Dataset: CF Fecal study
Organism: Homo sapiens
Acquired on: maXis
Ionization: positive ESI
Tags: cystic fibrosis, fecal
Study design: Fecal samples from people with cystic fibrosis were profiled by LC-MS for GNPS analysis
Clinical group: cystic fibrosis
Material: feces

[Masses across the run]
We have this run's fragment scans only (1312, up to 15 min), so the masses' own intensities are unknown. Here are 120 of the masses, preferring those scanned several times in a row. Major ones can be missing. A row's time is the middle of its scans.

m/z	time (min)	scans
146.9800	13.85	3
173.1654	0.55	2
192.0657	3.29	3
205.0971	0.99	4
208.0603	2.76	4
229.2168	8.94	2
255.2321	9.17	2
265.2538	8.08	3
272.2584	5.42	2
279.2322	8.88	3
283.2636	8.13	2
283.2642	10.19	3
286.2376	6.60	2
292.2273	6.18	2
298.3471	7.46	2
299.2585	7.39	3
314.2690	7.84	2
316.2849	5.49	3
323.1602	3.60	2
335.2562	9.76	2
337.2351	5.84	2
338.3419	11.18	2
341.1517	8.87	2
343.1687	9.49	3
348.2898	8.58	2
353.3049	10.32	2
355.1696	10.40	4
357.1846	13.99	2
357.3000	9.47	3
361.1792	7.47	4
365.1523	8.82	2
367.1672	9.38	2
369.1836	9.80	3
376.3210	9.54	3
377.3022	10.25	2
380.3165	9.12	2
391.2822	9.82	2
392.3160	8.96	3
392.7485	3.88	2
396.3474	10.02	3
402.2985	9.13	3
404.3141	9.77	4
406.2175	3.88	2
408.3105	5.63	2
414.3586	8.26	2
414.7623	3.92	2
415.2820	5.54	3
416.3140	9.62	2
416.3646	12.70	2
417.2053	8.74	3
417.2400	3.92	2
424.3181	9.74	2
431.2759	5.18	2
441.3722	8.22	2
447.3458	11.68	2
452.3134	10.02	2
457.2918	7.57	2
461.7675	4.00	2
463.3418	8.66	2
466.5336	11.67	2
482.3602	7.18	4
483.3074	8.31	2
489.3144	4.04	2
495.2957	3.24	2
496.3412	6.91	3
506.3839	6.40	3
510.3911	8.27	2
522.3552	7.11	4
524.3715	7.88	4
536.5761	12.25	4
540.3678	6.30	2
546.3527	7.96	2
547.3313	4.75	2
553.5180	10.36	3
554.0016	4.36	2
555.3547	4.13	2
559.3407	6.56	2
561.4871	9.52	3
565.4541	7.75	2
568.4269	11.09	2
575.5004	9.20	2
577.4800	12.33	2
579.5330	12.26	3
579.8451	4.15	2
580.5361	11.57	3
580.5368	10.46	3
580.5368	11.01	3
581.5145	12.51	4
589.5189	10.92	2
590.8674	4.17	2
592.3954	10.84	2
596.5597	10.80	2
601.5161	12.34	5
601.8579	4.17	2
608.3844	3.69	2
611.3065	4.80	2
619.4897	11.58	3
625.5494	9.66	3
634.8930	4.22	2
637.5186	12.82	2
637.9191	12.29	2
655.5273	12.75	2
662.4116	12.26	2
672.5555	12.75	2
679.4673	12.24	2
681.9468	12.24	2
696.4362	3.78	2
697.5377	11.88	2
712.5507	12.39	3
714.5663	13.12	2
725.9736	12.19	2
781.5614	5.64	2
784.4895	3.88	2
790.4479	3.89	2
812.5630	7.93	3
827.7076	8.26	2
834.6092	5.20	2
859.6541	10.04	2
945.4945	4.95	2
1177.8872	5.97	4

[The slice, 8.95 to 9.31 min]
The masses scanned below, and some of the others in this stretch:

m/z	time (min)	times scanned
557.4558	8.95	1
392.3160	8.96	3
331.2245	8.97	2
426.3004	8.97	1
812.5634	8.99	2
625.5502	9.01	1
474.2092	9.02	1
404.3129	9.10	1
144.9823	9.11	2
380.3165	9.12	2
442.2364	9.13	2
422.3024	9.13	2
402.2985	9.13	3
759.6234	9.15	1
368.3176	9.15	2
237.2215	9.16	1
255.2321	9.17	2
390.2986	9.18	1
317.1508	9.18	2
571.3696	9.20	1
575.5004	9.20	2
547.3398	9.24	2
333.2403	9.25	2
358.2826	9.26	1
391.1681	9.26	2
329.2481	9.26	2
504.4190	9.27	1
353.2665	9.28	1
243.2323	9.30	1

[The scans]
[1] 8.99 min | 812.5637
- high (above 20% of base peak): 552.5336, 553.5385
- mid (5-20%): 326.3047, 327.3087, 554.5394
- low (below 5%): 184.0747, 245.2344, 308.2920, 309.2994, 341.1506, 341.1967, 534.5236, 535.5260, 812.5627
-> Ion C41H83NO12P+, likely [M+H]+ of C41H82NO12P; structure open. Confidence 0.84.
Fragment ions: 326.3047 = C20H40NO2+ | 534.5236 = C35H68NO2+ | 535.5260 = C39H67+ | 552.5336 = C35H70NO3+ | 812.5627 = C41H83NO12P+ (precursor)

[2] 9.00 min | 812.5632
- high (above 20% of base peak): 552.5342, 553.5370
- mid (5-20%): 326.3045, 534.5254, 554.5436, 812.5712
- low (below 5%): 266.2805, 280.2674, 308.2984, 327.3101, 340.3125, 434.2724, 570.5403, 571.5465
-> Ion C41H83NO12P+, likely [M+H]+ of C41H82NO12P; structure open. Confidence 0.84.
Fragment ions: 326.3045 = C20H40NO2+ | 534.5254 = C35H68NO2+ | 552.5342 = C35H70NO3+ | 812.5712 = C41H83NO12P+ (precursor)

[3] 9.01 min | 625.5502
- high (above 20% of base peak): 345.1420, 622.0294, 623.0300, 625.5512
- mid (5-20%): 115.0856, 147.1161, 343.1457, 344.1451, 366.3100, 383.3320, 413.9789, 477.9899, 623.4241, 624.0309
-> Fragments with one fitting formula: 147.1161 C11H15+, 115.0856 C5H11N2O+. No confident formula. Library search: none.

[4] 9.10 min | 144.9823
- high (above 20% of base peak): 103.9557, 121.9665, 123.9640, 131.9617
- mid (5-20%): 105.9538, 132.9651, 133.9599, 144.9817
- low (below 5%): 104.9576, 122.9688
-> Reads as inorganic or metal-containing ion. Confidence 0.80.

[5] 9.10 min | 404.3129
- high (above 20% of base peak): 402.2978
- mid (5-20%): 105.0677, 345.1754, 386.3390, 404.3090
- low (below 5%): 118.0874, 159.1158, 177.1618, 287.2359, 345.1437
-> Tentative composition C23H43NNaO3+. This ion alone may not settle the call.

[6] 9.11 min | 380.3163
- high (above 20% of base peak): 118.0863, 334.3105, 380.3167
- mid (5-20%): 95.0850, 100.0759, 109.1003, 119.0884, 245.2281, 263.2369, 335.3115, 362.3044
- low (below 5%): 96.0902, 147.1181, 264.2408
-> Ion formula C23H42NO3+; adduct and structure open. Confidence 1.00. Likely class: Carboxylic acids and derivatives.
Fragment ions: 95.0850 = C7H11+ | 100.0759 = C5H10NO+ | 109.1003 = C8H13+ | 118.0863 = C5H12NO2+ | 263.2369 = C18H31O+ | 334.3105 = C22H40NO+ (CH2O2 lost) | 362.3044 = C23H40NO2+ (H2O lost) | 380.3167 = C23H42NO3+ (precursor)

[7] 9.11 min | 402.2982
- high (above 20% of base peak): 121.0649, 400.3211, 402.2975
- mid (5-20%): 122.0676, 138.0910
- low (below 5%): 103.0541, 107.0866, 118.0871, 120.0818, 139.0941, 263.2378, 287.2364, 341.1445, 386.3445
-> Ion formula C25H40NO3+; adduct and structure open. A better scan would help confirm this.

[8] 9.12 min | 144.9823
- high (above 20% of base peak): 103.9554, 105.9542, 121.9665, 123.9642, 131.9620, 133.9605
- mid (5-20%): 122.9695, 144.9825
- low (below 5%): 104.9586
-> Reads as inorganic or metal-containing ion. Confidence 0.80.

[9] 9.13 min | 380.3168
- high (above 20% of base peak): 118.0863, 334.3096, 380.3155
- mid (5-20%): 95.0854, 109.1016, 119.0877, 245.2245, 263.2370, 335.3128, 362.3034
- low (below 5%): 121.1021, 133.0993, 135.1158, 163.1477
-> Ion formula C23H42NO3+; adduct and structure open. Confidence 1.00. Likely class: Carboxylic acids and derivatives.
Fragment ions: 95.0854 = C7H11+ | 109.1016 = C8H13+ | 118.0863 = C5H12NO2+ | 263.2370 = C18H31O+ | 334.3096 = C22H40NO+ (CH2O2 lost) | 362.3034 = C23H40NO2+ (H2O lost) | 380.3155 = C23H42NO3+ (precursor)

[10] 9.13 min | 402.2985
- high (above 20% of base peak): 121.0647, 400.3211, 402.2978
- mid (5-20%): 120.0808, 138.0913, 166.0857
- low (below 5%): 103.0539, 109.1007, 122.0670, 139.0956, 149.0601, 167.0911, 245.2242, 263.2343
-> Ion formula C25H40NO3+; adduct and structure open. Confidence 0.95. Likely class: Carboxylic acids and derivatives. A better scan would help confirm this.
Fragment ions: 103.0539 = C8H7+ | 120.0808 = C8H10N+ | 121.0647 = C8H9O+ | 138.0913 = C8H12NO+ | 149.0601 = C9H9O2+ | 166.0857 = C9H12NO2+ | 402.2978 = C25H40NO3+ (precursor)

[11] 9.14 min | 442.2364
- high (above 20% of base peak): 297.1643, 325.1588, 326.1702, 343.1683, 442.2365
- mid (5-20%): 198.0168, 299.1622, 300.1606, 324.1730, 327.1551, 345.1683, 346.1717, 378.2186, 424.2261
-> Precursor loses H2O to 424.2261, CH2O2 + H2O to 378.2186. No confident formula. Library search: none.

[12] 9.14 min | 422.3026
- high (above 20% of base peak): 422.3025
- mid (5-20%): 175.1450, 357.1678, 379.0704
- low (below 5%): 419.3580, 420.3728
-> Ion formula C26H41NNaO2+; adduct and structure open. This ion alone may not settle the call.

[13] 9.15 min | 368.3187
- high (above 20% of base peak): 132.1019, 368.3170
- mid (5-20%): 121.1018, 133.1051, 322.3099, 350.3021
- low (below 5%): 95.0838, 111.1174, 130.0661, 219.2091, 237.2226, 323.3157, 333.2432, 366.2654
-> Probably FA 16:1 amide of leucine, C22H41NO3, as [M+H]+. Confidence 0.81.
Fragment ions: 121.1018 = C9H13+ | 132.1019 = C6H14NO2+ | 322.3099 = C21H40NO+ (CH2O2 lost) | 368.3170 = C22H42NO3+ (precursor)

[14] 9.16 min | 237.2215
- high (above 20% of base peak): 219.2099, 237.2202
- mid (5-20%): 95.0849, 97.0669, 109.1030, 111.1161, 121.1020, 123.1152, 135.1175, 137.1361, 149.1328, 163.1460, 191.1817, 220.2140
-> Ion formula C16H29O+; adduct and structure open. Confidence 1.00.
Fragment ions: 95.0849 = C7H11+ | 111.1161 = C8H15+ | 121.1020 = C9H13+ | 135.1175 = C10H15+ | 149.1328 = C11H17+ (C5H12O lost) | 219.2099 = C16H27+ (H2O lost) | 237.2202 = C16H29O+ (precursor)

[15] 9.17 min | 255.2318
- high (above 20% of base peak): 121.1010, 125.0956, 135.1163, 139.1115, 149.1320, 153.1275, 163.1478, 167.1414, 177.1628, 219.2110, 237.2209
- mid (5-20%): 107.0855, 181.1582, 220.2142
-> Ion formula C16H31O2+; adduct and structure open. Confidence 1.00.
Fragment ions: 107.0855 = C8H11+ | 121.1010 = C9H13+ | 125.0956 = C8H13O+ | 135.1163 = C10H15+ | 139.1115 = C9H15O+ | 153.1275 = C10H17O+ | 177.1628 = C13H21+ | 181.1582 = C12H21O+ (C4H10O lost) | 219.2110 = C16H27+ (2 H2O lost) | 237.2209 = C16H29O+ (H2O lost)

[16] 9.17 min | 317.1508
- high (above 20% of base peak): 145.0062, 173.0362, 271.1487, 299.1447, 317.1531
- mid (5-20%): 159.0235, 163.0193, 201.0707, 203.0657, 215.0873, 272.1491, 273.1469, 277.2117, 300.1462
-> Tentative composition C22H21O2+.

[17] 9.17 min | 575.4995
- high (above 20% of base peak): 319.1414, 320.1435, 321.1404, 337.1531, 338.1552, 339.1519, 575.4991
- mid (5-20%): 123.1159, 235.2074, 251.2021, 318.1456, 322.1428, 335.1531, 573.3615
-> No confident formula. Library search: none.

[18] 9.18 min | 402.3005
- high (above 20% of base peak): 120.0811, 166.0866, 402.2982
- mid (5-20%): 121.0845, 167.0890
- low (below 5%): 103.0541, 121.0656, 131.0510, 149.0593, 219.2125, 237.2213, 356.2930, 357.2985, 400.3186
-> FA 16:1 amide of phenylalanine, C25H39NO3, [M+H]+ (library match). (N-acyl amide).
Fragment ions: 103.0541 = C8H7+ | 120.0811 = C8H10N+ | 149.0593 = C9H9O2+ | 166.0866 = C9H12NO2+ | 237.2213 = C16H29O+ | 356.2930 = C24H38NO+ (CH2O2 lost) | 402.2982 = C25H40NO3+ (precursor)

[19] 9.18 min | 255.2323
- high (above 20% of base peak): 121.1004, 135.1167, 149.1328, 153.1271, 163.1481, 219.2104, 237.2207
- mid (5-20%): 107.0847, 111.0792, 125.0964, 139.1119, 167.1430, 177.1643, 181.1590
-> Ion formula C16H31O2+; adduct and structure open. Confidence 1.00.
Fragment ions: 107.0847 = C8H11+ | 121.1004 = C9H13+ | 125.0964 = C8H13O+ | 135.1167 = C10H15+ | 139.1119 = C9H15O+ | 153.1271 = C10H17O+ | 167.1430 = C11H19O+ (C5H12O lost) | 177.1643 = C13H21+ | 181.1590 = C12H21O+ (C4H10O lost) | 219.2104 = C16H27+ (2 H2O lost) | 237.2207 = C16H29O+ (H2O lost)

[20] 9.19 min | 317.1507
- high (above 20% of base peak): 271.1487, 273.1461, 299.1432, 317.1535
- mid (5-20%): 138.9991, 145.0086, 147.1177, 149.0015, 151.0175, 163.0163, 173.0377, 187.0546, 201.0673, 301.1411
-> Tentative composition C22H21O2+.

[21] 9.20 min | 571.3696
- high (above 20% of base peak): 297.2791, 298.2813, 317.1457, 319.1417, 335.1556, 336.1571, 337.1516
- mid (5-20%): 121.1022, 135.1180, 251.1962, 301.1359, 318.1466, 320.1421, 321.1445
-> Fragments with one fitting formula: 121.1022 C9H13+. No confident formula. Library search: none.

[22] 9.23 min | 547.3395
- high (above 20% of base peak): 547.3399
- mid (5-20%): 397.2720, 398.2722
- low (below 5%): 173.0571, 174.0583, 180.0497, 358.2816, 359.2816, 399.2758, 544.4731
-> Tentative composition C28H52O8P+. This ion alone may not settle the call. Confidence 0.62.
Fragment ions: 173.0571 = C4H14O5P+ | 359.2816 = C20H39O5+ | 547.3399 = C28H52O8P+ (precursor)

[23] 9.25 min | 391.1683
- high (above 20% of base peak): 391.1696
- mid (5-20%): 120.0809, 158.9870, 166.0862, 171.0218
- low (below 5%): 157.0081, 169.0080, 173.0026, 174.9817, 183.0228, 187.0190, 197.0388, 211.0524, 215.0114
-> Tentative composition C20H27N2O4S+. Confidence 0.52.
Fragment ions: 120.0809 = C8H10N+ | 166.0862 = C9H12NO2+ | 173.0026 = C5H5N2O3S+ | 174.9817 = C4H3N2O4S+ | 211.0524 = C9H11N2O2S+ | 391.1696 = C20H27N2O4S+ (precursor)

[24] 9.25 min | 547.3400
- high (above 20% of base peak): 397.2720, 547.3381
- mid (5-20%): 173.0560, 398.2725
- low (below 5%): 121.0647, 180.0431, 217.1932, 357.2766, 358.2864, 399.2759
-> Tentative composition C28H52O8P+. This ion alone may not settle the call. Confidence 0.57.
Fragment ions: 121.0647 = C8H9O+ | 547.3381 = C28H52O8P+ (precursor)

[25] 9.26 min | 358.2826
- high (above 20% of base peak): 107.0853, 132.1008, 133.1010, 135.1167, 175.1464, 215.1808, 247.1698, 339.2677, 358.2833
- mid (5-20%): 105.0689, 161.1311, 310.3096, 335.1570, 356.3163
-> Fragments with one fitting formula: 135.1167 C10H15+, 133.1010 C10H13+, 107.0853 C8H11+. No confident formula. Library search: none.

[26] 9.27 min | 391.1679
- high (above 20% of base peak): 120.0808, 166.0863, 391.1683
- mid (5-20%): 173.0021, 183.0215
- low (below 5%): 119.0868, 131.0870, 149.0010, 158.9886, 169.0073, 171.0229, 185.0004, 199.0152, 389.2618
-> Fragments with one fitting formula: 120.0808 C8H10N+. No confident formula. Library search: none.

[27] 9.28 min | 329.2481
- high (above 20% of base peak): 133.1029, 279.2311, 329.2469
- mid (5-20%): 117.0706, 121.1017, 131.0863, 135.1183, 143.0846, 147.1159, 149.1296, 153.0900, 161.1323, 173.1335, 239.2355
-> Ion formula C22H33O2+; adduct and structure open. Confidence 1.00.
Fragment ions: 117.0706 = C9H9+ | 121.1017 = C9H13+ | 131.0863 = C10H11+ | 143.0846 = C11H11+ | 147.1159 = C11H15+ | 153.0900 = C9H13O2+ | 161.1323 = C12H17+ | 173.1335 = C13H17+ | 279.2311 = C18H31O2+ (C4H2 lost) | 329.2469 = C22H33O2+ (precursor)

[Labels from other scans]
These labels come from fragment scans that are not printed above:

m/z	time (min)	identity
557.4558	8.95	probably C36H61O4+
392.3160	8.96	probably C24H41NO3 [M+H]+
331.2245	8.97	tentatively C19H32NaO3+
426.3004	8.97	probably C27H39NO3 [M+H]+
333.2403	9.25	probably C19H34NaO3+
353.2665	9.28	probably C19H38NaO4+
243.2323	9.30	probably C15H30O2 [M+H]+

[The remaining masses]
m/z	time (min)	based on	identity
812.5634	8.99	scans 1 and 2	probably C41H82NO12P [M+H]+
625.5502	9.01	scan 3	unknown
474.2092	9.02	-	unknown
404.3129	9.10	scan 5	tentatively C23H43NNaO3+
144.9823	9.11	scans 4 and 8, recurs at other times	probably an inorganic or metal-containing ion (perhaps background, or a peak's tail)
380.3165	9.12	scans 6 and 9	C23H42NO3+
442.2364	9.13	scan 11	unknown
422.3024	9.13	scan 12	probably C26H41NNaO2+
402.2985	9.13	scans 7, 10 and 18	putatively FA 16:1 amide of phenylalanine, C25H39NO3 [M+H]+
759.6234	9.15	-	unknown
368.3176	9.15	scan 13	likely FA 16:1 amide of leucine, C22H41NO3 [M+H]+
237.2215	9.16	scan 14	C16H29O+
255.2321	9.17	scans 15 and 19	C16H31O2+
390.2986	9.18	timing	probably [M+Na]+ of the molecule that gives 368.3176 (likely FA 16:1 amide of leucine)
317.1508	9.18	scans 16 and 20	tentatively C22H21O2+
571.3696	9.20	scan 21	unknown
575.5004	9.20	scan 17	unknown
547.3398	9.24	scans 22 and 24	tentatively C28H52O8P+
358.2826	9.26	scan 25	unknown
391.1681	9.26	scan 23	tentatively C20H27N2O4S+
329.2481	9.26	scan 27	C22H33O2+
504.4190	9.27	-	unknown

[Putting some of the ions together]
- At 9.15 min, 2 masses probably come from one molecule, likely FA 16:1 amide of leucine (C22H41NO3): 368.3176 [M+H]+ and 390.2986 [M+Na]+.